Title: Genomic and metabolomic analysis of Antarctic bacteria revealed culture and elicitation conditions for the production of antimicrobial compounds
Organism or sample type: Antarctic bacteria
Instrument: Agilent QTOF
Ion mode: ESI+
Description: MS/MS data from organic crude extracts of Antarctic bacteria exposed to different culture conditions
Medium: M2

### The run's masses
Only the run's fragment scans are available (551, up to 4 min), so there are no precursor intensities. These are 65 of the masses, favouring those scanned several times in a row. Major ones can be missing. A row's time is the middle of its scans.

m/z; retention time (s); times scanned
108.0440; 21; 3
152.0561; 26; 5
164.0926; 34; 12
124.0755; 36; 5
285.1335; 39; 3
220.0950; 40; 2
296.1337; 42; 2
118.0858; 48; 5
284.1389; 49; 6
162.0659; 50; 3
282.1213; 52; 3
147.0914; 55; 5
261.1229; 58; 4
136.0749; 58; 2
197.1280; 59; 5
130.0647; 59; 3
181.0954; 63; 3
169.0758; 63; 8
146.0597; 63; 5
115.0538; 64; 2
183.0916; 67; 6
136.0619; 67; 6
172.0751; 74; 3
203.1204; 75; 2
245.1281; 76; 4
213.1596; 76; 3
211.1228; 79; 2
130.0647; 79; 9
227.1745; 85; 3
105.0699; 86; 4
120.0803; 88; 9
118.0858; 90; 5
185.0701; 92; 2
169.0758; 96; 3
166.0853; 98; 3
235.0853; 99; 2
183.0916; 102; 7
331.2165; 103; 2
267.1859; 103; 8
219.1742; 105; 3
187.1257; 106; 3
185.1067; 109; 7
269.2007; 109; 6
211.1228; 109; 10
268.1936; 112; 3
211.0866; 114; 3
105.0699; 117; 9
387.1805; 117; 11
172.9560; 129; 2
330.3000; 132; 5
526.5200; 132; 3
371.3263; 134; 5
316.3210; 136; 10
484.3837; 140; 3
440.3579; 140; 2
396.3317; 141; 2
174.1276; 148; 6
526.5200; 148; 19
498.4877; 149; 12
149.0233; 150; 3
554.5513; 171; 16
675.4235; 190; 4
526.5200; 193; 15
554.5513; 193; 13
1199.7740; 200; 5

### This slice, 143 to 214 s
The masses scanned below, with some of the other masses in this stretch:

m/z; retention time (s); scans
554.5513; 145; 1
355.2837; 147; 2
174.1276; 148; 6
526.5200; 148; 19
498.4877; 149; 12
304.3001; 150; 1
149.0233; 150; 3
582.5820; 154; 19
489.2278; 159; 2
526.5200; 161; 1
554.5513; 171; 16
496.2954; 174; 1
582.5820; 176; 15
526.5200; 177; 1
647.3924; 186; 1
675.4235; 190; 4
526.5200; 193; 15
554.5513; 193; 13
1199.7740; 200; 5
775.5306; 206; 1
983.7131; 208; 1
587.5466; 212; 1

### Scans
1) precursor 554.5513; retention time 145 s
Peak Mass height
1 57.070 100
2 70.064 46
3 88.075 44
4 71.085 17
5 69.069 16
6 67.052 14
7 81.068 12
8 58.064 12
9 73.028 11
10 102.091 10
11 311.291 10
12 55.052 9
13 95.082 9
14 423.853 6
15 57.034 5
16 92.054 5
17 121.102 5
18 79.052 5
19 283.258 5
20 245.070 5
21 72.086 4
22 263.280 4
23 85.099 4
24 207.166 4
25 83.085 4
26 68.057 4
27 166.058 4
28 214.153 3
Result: Tentative composition C35H72NO3+. Estimated probability 0.88.
Peaks: 311.291: C20H39O2+; 121.102: C9H13+; 81.068: C6H9+; 73.028: C3H5O2+; 71.085: C5H11+; 69.069: C5H9+; 57.070: C4H9+; 57.034: C3H5O+

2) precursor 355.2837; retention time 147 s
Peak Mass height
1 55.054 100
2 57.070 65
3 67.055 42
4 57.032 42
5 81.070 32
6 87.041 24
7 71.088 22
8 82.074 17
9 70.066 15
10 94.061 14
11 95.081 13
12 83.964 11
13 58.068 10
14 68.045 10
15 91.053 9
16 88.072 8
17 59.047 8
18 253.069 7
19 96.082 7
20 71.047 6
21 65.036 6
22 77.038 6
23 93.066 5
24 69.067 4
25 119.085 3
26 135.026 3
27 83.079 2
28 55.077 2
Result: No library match. Tentative formulas, best first: C22H35N4+ 0.10. By mass alone: 81.070 C6H9+, 70.066 C4H8N+, 67.055 C5H7+, 59.047 C3H7O+, 57.070 C4H9+, 57.032 C3H5O+, 55.054 C4H7+.

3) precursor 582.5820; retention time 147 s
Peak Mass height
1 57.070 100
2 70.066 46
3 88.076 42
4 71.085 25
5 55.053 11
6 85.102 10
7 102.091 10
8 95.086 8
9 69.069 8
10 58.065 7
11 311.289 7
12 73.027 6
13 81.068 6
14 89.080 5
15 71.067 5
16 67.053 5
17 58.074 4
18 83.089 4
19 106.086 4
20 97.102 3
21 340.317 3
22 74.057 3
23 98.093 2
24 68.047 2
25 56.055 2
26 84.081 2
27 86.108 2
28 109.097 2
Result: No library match. Tentative formulas, best first: C37H76NO3+ 0.70. Top candidate: [M+H]+ of C37H75NO3. Assuming C37H76NO3+: assigned ions: 102.091 C5H12NO+, 95.086 C7H11+, 88.076 C4H10NO+, 85.102 C6H13+, 81.068 C6H9+, 73.027 C3H5O2+, 71.085 C5H11+, 70.066 C4H8N+, 69.069 C5H9+, 67.053 C5H7+, 58.065 C3H8N+, 57.070 C4H9+, 55.053 C4H7+.

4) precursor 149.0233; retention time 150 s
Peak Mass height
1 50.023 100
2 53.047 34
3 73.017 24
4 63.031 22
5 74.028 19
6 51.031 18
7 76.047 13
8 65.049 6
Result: Tentative composition C8H5O3+. Much of the strong signal is not assigned to this ion.

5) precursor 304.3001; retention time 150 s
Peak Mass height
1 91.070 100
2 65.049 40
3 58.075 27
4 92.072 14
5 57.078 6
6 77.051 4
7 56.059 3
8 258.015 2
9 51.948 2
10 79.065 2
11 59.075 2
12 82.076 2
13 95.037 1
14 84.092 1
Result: Ion formula C21H38N+; adduct and structure open. Much of the strong signal is not assigned to this ion.

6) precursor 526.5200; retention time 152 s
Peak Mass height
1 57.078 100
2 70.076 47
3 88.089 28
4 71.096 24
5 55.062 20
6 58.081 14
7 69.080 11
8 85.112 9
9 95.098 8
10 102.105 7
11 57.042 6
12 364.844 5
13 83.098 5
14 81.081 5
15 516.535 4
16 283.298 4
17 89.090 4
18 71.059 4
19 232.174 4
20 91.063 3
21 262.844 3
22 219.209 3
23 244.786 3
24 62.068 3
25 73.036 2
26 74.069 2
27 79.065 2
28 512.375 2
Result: Ion formula C33H68NO3+; adduct and structure open. A better scan would help confirm this. Much of the strong signal is not assigned to this ion.

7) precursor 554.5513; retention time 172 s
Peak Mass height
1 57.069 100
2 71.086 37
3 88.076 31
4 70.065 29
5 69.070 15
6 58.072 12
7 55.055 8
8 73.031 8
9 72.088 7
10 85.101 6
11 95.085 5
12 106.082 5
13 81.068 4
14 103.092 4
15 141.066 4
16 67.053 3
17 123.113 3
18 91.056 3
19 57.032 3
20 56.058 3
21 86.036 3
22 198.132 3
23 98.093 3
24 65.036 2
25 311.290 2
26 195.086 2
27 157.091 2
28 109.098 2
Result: Tentative composition C35H72NO3+. Estimated probability 0.88.
Peaks: 95.085: C7H11+; 85.101: C6H13+; 71.086: C5H11+; 69.070: C5H9+; 57.069: C4H9+; 55.055: C4H7+

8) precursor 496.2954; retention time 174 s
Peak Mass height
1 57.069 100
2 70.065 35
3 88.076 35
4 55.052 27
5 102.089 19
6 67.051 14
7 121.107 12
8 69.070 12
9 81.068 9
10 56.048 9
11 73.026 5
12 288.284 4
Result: Tentative composition C28H44NNaO3P+. Another ion of the same compound would help confirm this. Estimated probability 0.76.
Peaks: 70.065: C4H8N+; 69.070: C5H9+; 57.069: C4H9+; 56.048: C3H6N+

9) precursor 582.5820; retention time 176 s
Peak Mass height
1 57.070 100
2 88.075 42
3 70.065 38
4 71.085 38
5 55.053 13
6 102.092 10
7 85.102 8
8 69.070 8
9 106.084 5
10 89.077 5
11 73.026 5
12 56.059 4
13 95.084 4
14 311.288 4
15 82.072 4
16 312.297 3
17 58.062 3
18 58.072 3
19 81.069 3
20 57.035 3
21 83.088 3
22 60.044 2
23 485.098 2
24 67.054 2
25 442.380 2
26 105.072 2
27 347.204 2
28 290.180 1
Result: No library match. Tentative formulas, best first: C37H76NO3+ 0.72. Top candidate: [M+H]+ of C37H75NO3. Assuming C37H76NO3+: fragment formulas: 106.084 C4H12NO2+, 102.092 C5H12NO+, 88.075 C4H10NO+, 85.102 C6H13+, 71.085 C5H11+, 70.065 C4H8N+, 69.070 C5H9+, 57.070 C4H9+, 55.053 C4H7+.

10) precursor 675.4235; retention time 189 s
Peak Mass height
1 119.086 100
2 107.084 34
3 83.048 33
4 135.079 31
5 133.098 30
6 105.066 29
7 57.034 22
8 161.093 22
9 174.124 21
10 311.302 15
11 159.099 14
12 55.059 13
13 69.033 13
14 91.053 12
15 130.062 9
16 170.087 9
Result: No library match. No confident formula. By mass alone: 119.086 C9H11+, 57.034 C3H5O+.

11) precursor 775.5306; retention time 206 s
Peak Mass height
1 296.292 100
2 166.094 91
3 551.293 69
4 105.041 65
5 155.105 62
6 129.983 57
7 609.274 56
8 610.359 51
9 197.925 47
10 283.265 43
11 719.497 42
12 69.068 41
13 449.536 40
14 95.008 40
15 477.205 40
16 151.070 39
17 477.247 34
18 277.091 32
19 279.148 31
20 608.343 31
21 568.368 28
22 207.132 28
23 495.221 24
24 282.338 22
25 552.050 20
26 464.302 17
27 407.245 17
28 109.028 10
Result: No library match. No confident formula. By mass alone: 69.068 C5H9+.

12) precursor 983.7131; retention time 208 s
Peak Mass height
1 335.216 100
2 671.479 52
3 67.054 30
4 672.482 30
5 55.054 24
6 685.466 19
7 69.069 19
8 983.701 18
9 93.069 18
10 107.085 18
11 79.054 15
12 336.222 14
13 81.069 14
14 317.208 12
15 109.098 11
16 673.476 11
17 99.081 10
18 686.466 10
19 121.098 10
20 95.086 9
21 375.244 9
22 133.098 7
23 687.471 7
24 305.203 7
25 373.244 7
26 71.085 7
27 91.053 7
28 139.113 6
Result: Likely formula C57H100O11 ([M+Na]+, ion C57H100NaO11+). Estimated probability 0.94. Class: Glycerolipids.
Peaks: 983.701: C57H100NaO11+ (precursor); 687.471: C37H67O11+; 671.479: C39H68NaO7+; 335.216: C18H32NaO4+; 139.113: C9H15O+; 107.085: C8H11+; 99.081: C6H11O+; 95.086: C7H11+; 81.069: C6H9+; 79.054: C6H7+; 71.085: C5H11+; 69.069: C5H9+; 67.054: C5H7+; 55.054: C4H7+

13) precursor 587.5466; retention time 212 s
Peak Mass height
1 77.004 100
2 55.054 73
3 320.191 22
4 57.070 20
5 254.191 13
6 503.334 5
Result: Ion formula C36H72N2NaO2+; adduct and structure open. Another ion of the same compound would help confirm this.

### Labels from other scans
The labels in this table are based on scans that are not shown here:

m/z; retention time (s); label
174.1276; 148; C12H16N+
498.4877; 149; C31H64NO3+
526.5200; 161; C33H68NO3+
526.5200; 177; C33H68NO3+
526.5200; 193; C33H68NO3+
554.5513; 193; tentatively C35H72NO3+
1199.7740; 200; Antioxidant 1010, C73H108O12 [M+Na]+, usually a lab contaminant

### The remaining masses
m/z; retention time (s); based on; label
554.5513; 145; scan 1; tentatively C35H72NO3+
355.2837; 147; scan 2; no label
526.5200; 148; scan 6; probably C33H68NO3+ (the spectrum may be mixed)
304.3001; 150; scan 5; probably C21H38N+ (the spectrum may be mixed)
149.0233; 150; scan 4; tentatively C8H5O3+ (the spectrum may be mixed)
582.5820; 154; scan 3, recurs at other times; no label (perhaps background, or a peak's tail)
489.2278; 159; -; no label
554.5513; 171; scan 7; tentatively C35H72NO3+
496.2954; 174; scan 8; tentatively C28H44NNaO3P+
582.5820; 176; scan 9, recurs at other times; no label (perhaps background, or a peak's tail)
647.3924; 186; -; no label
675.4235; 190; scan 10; no label
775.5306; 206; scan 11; no label
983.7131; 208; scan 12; probably C57H100O11 [M+Na]+
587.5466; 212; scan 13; probably C36H72N2NaO2+